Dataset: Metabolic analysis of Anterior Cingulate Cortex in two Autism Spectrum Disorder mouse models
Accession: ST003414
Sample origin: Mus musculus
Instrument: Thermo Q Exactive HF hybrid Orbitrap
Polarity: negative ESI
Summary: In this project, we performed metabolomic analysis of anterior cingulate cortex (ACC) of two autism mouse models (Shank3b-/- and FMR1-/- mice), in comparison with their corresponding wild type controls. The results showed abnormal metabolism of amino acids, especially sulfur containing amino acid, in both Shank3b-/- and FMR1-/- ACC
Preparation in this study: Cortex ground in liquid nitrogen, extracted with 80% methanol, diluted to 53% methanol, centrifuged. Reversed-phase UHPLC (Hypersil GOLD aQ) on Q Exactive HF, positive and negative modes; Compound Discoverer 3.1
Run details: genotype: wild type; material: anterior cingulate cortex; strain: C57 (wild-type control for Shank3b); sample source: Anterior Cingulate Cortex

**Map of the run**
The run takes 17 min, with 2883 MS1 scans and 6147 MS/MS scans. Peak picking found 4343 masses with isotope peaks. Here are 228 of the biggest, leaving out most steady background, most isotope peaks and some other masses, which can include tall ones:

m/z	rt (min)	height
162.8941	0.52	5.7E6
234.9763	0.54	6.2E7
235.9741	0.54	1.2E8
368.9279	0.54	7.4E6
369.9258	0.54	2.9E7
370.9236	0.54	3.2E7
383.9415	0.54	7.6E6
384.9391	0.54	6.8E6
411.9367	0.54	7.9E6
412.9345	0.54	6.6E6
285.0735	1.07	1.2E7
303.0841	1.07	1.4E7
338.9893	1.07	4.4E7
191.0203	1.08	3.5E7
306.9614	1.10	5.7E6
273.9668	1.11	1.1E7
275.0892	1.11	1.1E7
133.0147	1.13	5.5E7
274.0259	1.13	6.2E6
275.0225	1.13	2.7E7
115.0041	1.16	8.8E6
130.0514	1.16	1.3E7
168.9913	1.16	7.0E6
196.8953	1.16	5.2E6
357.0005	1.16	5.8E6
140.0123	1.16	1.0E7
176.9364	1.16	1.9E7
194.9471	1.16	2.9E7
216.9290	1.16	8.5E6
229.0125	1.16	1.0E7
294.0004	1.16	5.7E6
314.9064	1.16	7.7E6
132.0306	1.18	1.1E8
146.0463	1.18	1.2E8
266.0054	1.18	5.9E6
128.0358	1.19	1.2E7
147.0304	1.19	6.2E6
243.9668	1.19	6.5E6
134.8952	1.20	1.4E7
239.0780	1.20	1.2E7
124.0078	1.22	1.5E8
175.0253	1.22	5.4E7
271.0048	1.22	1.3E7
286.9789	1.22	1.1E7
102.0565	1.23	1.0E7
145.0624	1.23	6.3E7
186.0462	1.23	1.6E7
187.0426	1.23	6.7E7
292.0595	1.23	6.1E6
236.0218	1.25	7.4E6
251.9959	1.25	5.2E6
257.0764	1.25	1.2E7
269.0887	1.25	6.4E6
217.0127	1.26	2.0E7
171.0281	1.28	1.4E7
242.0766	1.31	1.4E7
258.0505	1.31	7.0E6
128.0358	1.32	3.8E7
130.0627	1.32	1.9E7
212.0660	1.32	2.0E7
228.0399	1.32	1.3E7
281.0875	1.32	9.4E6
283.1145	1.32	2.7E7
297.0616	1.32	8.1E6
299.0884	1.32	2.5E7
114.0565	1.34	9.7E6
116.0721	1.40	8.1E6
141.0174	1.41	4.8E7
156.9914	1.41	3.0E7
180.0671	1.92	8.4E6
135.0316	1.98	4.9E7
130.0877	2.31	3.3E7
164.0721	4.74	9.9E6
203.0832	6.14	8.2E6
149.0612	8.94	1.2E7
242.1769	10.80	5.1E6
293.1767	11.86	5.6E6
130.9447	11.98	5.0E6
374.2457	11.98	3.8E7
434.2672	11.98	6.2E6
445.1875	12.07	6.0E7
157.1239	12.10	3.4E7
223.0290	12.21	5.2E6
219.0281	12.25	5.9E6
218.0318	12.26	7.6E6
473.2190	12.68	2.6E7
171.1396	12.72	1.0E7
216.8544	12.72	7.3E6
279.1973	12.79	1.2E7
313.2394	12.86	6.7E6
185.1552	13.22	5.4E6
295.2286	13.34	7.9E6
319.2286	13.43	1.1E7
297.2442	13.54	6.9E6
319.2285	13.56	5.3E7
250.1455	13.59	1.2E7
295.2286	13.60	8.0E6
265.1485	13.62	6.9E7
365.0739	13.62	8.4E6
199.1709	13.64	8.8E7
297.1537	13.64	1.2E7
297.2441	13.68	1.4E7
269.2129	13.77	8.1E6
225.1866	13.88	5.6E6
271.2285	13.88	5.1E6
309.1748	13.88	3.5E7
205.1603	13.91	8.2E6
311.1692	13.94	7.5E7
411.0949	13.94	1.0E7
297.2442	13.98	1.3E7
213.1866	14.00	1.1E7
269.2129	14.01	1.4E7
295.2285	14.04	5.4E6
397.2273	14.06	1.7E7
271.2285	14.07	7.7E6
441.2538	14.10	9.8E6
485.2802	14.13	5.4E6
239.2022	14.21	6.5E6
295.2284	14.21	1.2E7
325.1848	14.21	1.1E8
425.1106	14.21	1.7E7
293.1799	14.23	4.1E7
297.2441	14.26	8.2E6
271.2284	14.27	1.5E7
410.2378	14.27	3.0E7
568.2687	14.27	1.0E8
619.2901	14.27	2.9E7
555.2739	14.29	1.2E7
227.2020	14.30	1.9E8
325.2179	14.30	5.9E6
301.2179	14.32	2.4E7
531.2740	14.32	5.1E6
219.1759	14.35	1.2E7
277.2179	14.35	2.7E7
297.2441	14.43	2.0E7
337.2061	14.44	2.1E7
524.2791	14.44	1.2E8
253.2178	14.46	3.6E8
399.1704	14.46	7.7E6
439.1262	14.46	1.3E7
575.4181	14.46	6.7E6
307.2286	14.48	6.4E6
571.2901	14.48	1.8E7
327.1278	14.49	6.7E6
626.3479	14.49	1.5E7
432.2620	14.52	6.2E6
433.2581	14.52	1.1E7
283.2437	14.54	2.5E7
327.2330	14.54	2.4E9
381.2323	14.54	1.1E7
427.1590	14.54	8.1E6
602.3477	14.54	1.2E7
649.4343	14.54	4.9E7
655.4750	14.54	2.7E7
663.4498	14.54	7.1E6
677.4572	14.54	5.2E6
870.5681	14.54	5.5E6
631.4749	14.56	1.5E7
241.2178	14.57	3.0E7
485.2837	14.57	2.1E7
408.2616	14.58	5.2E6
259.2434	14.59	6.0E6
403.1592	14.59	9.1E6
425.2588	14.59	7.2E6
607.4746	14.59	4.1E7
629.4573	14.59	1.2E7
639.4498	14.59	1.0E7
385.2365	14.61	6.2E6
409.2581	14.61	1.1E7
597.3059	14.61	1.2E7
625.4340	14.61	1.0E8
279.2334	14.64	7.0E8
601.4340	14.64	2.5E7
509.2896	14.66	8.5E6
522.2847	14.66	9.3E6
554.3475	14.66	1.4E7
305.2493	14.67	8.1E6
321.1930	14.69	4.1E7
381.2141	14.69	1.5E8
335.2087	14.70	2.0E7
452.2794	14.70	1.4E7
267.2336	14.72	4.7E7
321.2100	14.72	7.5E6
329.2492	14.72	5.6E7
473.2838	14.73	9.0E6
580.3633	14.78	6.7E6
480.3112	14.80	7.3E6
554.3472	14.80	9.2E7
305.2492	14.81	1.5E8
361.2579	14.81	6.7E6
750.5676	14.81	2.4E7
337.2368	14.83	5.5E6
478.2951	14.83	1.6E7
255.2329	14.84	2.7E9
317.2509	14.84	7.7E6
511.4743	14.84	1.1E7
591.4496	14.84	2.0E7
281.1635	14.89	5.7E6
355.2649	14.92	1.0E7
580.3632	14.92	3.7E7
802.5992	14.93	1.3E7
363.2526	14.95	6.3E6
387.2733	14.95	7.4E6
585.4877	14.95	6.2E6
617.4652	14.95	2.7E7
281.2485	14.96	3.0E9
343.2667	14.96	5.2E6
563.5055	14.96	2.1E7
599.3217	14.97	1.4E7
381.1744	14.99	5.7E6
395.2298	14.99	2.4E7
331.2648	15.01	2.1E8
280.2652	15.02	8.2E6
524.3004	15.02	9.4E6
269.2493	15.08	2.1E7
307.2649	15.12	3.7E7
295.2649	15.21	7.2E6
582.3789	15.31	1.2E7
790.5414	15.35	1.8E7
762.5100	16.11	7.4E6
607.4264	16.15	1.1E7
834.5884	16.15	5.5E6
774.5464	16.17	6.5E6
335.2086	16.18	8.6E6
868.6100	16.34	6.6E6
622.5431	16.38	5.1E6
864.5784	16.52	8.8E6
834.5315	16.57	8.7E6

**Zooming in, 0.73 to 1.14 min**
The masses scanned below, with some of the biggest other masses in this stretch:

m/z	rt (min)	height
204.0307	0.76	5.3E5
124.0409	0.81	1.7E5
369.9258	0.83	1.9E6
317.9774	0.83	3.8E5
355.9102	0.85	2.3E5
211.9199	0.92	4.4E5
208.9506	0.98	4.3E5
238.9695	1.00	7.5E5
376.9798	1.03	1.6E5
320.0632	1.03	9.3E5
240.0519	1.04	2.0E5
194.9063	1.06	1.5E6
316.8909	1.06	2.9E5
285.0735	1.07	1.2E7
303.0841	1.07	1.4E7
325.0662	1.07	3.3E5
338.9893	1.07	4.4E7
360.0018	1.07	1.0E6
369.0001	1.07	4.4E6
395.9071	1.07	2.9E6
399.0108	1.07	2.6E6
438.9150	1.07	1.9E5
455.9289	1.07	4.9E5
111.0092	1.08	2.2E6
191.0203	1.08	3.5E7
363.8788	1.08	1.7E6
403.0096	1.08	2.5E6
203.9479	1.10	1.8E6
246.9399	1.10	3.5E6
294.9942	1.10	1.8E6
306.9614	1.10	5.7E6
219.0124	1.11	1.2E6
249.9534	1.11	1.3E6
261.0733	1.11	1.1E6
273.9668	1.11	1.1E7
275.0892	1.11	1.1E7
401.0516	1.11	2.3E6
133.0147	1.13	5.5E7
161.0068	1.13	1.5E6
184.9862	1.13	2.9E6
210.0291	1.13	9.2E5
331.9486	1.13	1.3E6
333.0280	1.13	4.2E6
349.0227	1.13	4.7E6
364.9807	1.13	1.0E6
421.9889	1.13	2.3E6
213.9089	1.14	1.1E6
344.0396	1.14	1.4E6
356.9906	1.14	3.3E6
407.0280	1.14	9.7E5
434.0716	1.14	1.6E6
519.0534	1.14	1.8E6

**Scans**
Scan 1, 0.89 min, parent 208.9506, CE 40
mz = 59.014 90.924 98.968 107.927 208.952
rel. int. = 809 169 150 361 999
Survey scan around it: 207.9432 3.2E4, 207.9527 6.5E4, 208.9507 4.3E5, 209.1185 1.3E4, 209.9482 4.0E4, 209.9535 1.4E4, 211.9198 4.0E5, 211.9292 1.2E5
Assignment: Reads as inorganic or metal-containing ion. Confidence 0.80.

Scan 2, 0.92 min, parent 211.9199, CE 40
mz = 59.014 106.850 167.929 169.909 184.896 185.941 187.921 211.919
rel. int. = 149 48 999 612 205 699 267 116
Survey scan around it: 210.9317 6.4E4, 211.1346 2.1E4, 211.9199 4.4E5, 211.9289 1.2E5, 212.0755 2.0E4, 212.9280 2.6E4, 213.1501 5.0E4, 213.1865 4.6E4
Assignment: Reads as inorganic or metal-containing ion. Confidence 0.80.

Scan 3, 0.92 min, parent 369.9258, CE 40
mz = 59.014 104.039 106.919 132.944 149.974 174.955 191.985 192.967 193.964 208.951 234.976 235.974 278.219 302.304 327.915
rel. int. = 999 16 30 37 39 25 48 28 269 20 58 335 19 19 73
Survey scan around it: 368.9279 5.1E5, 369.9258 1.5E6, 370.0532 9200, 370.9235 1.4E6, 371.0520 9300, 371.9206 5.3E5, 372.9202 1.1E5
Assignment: Reads as inorganic or metal-containing ion. Confidence 0.80.

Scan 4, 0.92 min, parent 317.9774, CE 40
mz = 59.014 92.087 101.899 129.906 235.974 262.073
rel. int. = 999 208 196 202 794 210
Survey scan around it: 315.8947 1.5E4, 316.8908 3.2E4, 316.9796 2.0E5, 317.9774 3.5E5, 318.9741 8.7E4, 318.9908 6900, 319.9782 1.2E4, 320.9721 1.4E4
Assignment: Probably not a sample metabolite as such: salt cluster ion, C6H11NO8PNaK-. A better scan would help confirm this. Confidence 0.84.

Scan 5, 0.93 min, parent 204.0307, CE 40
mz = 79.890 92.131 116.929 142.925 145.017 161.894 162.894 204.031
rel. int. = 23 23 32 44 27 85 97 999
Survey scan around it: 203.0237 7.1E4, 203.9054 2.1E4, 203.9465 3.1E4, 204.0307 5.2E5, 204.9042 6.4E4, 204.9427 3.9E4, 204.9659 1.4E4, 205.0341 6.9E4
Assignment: Reads as inorganic or metal-containing ion. Confidence 0.80.

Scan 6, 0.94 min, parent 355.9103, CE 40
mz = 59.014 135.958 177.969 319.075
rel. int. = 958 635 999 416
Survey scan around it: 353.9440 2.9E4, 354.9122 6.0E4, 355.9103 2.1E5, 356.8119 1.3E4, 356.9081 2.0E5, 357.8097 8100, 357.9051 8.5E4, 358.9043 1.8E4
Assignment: Reads as inorganic or metal-containing ion. A better scan would help confirm this. Confidence 0.78.

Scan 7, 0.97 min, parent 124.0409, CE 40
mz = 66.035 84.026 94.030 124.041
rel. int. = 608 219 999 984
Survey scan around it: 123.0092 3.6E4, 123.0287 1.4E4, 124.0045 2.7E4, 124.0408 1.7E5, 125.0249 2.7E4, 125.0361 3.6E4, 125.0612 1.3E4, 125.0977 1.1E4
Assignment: Ion formula C6H6NO2-; adduct and structure open. Confidence 1.00.
Peaks:
66.035 C4H4N- (C2H2O2 lost)
94.030 C5H4NO- (CH2O lost)
124.041 precursor

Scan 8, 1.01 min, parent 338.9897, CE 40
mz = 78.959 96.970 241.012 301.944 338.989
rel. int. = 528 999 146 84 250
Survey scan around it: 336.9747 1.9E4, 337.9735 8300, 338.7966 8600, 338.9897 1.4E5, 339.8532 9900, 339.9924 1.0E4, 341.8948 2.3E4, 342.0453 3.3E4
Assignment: Ion C6H13O12P2-, likely [M-H]- of C6H14O12P2; structure open. Confidence 0.99. Class: Organooxygen compounds.
Peaks:
78.959 O3P-
96.970 H2O4P-
241.012 C6H10O8P- (H3PO4 lost)
338.989 precursor

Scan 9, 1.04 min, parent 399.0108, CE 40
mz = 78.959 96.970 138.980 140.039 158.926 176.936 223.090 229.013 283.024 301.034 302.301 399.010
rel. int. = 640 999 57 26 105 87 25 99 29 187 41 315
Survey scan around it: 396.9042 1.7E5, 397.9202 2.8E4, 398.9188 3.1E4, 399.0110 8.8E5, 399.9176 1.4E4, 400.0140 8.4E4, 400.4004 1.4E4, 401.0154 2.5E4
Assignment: Appears at about the same time as scan 8, and together they fit one molecule, C6H14O12P2, as [M-H]- there and [M+CH3COO]- here. The ion is then C8H17O14P2-.
Ranked candidates for C8H18O14P2 [M-H]-:
O=C(C(O)C(O)COP(=O)(O)O)C(O)C(O)C(O)COP(=O)(O)O (in silico), p=19%
O=P(O)(O)OCC(O)C(O)C1OC(OP(=O)(O)O)C(O)C(O)C1O, p=4%
other, p=77%
Peaks:
78.959 O3P-
96.970 H2O4P-
138.980 C2H4O5P-
229.013 C5H10O8P- (C3H7O6P lost)
301.034 C8H14O10P- (H3PO4 lost)
399.010 precursor

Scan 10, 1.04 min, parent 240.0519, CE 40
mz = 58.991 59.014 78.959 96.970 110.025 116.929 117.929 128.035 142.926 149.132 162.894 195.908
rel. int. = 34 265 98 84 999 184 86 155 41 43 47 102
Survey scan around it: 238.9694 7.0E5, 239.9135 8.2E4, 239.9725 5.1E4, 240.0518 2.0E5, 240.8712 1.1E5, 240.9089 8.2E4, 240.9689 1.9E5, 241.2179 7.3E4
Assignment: Ion formula C10H10NO6-; adduct and structure open. Confidence 0.98.
Peaks:
59.014 C2H3O2- (C8H7NO4 lost)
110.025 C5H4NO2- (C5H6O4 lost)
128.035 C5H6NO3- (C5H4O3 lost)

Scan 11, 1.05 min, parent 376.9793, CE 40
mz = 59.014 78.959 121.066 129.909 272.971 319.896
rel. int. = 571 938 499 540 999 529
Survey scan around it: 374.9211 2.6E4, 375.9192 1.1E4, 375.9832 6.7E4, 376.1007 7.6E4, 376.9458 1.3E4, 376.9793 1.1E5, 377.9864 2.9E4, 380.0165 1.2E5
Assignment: Reads as inorganic or metal-containing ion. Confidence 0.65.

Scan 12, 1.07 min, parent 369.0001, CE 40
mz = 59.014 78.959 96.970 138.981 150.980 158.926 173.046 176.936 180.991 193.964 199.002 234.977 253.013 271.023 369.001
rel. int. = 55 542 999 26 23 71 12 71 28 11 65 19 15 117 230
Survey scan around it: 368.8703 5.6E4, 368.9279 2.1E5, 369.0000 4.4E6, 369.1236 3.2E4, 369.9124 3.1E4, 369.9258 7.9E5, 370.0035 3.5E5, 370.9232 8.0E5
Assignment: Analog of Fructose 1,6-biphosphate (O=C(C(O)COP(=O)(O)O)C(O)C(O)COP(=O)(O)O); mass difference +30.0106, +CH2O. Formula C7H16O13P2, [M-H]-.
Peaks:
59.014 C2H3O2-
78.959 O3P-
96.970 H2O4P-
138.981 C2H4O5P-
150.980 C3H4O5P-
180.991 C4H6O6P- (C3H9O7P lost)
199.002 C4H8O7P- (C3H7O6P lost)
271.023 C7H12O9P- (H3PO4 lost)
369.001 precursor

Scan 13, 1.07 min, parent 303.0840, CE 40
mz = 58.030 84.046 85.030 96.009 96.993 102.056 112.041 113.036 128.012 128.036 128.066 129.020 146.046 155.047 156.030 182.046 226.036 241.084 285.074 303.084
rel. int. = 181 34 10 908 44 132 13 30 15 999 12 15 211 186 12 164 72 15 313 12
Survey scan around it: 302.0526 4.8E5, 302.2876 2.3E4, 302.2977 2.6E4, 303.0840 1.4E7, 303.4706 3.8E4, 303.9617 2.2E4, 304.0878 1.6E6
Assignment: Neutral formula C11H16N2O8 ([M-H]-); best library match spaglumic acid, SMILES CC(=O)NC(CC(=O)O)C(=O)NC(CCC(=O)O)C(=O)O. (Organic acids and derivatives > Carboxylic acids and derivatives).
Peaks:
58.030 C2H4NO-
84.046 C4H6NO-
85.030 C4H5O2-
96.009 C4H2NO2-
96.993 C4HO3-
102.056 C4H8NO2-
112.041 C5H6NO2- (C6H9NO6 lost)
113.036 C4H5N2O2- (C7H10O6 lost)
128.036 C5H6NO3- from *C(CC(=O)O)NC(C)=O
129.020 C5H5O4- from *C(CCC(=O)O)C(=O)O
146.046 C5H8NO4- from *NC(CCC(=O)O)C(=O)O
155.047 C6H7N2O3- (C5H8O5 lost)
156.030 C6H6NO4- from *C(=O)C(CC(=O)O)NC(C)=O
182.046 C8H8NO4- (C3H7NO4 lost)
226.036 C9H8NO6- (C2H7NO2 lost)
241.084 C10H13N2O5- (CH2O3 lost)
285.074 C11H13N2O7- (H2O lost)
303.084 precursor

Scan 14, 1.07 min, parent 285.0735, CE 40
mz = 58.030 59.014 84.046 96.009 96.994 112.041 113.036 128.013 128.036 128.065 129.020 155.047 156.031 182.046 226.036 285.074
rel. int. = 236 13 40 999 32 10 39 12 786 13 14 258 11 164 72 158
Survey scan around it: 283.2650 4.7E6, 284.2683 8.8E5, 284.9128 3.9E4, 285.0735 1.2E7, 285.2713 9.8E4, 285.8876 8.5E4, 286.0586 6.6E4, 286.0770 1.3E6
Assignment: Appears at about the same time as scan 13, and the two masses fit one molecule, C11H16N2O8, as [M-H]- there and [M-H-H2O]- here. That would make the ion C11H13N2O7-.
Peaks:
58.030 C2H4NO-
84.046 C4H6NO-
96.009 C4H2NO2- (C7H11NO5 lost)
128.036 C5H6NO3- (C6H7NO4 lost)
155.047 C6H7N2O3- (C5H6O4 lost)
182.046 C8H8NO4- (C3H5NO3 lost)
226.036 C9H8NO6- (C2H5NO lost)
285.074 precursor

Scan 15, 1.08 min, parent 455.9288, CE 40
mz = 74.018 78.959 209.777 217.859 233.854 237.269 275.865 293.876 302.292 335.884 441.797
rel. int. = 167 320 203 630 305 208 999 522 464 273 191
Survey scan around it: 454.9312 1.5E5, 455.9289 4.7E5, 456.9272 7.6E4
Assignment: Precursor loses C6H10O5 to 293.876, C6H12O6 to 275.865. Formula: undetermined. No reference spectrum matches.

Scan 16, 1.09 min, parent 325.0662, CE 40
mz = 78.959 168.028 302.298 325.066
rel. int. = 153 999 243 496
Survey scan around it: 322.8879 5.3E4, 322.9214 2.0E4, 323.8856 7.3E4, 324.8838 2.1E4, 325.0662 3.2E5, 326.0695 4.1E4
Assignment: Appears at about the same time as scan 13, and the two masses fit one molecule, C11H16N2O8, as [M-H]- there and [M+Na-2H]- here. [M+Na-2H]- of C11H16N2O8; probably spaglumic acid, CC(=O)NC(CC(=O)O)C(=O)NC(CCC(=O)O)C(=O)O or a near isomer. Confidence 0.83. Class: Carboxylic acids and derivatives. Another ion of the same compound would help confirm this.
Peaks:
168.028 C5H7NNaO4- (C6H7NO4 lost)
325.066 precursor

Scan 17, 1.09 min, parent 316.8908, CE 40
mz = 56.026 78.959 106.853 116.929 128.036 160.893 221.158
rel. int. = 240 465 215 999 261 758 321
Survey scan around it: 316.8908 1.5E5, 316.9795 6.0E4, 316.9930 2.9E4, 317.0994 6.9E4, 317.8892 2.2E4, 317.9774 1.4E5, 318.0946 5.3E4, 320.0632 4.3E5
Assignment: Reads as inorganic or metal-containing ion. Confidence 0.65. The spectrum may be mixed.

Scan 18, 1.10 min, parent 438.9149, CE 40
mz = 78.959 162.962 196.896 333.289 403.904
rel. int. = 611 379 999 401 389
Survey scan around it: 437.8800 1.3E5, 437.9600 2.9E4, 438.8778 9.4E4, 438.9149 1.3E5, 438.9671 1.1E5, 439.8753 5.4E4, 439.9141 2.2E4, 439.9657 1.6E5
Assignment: Reads as inorganic or metal-containing ion. Confidence 0.65. The spectrum may be mixed.

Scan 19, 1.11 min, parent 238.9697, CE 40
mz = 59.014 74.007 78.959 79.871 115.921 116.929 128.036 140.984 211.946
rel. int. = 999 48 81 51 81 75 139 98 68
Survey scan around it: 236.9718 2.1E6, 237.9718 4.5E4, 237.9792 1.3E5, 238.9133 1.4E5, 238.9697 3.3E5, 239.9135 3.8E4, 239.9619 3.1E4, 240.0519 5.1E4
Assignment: Ranked ion formulas (unconfirmed): C6H7O6S2-, score 0.40. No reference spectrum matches.

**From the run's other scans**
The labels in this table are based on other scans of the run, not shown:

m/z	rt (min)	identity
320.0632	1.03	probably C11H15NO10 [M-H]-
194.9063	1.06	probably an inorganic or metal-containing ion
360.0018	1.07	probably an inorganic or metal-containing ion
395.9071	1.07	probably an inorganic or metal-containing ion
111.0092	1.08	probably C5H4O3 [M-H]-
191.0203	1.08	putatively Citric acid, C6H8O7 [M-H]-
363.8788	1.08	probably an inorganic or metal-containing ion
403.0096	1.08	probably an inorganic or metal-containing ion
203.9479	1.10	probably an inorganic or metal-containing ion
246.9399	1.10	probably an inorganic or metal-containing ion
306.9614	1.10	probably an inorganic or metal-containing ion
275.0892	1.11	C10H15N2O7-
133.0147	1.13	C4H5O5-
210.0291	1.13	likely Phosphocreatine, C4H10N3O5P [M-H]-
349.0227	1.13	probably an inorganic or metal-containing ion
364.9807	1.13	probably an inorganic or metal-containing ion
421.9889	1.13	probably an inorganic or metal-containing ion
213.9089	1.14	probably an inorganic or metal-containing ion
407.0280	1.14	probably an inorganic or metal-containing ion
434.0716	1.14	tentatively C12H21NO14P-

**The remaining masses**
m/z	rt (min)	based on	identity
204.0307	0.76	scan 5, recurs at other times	probably an inorganic or metal-containing ion (perhaps background, or a peak's tail)
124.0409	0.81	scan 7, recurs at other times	C6H6NO2- (perhaps background, or a peak's tail)
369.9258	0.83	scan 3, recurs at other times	probably an inorganic or metal-containing ion (perhaps background, or a peak's tail)
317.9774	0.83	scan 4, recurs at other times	probably a salt cluster ion (perhaps background, or a peak's tail)
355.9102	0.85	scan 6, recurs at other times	probably an inorganic or metal-containing ion (perhaps background, or a peak's tail)
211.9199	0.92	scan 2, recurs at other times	probably an inorganic or metal-containing ion (perhaps background, or a peak's tail)
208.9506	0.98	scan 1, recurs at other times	probably an inorganic or metal-containing ion (perhaps background, or a peak's tail)
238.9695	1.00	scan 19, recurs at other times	not assigned (perhaps background, or a peak's tail)
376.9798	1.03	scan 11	probably an inorganic or metal-containing ion
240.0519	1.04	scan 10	C10H10NO6-
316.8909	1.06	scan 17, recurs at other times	probably an inorganic or metal-containing ion (perhaps background, or a peak's tail)
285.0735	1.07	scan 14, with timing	probably [M-H-H2O]- of the molecule that gives 303.0841 (putatively spaglumic acid)
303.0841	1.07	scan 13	putatively spaglumic acid, C11H16N2O8 [M-H]-
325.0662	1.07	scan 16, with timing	probably [M+Na-2H]- of the molecule that gives 303.0841 (putatively spaglumic acid)
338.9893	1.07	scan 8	probably C6H14O12P2 [M-H]-
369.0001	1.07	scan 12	probably C7H16O13P2 [M-H]-
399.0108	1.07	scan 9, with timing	probably [M+CH3COO]- of the molecule that gives 338.9893 (C6H14O12P2)
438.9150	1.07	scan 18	probably an inorganic or metal-containing ion
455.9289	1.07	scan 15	not assigned
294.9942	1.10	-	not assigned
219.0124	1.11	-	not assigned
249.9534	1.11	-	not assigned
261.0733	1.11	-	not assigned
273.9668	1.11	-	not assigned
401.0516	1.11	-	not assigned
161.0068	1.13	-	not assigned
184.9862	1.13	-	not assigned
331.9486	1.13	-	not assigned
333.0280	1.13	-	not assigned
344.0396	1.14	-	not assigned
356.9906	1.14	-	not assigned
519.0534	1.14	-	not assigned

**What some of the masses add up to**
- At 1.07 min, 3 masses probably come from one molecule, putatively spaglumic acid (C11H16N2O8): 303.0841 [M-H]-, 325.0662 [M+Na-2H]- and 285.0735 [M-H-H2O]-.
- At 1.07 min, 2 masses probably come from one molecule, C6H14O12P2: 338.9893 [M-H]- and 399.0108 [M+CH3COO]-.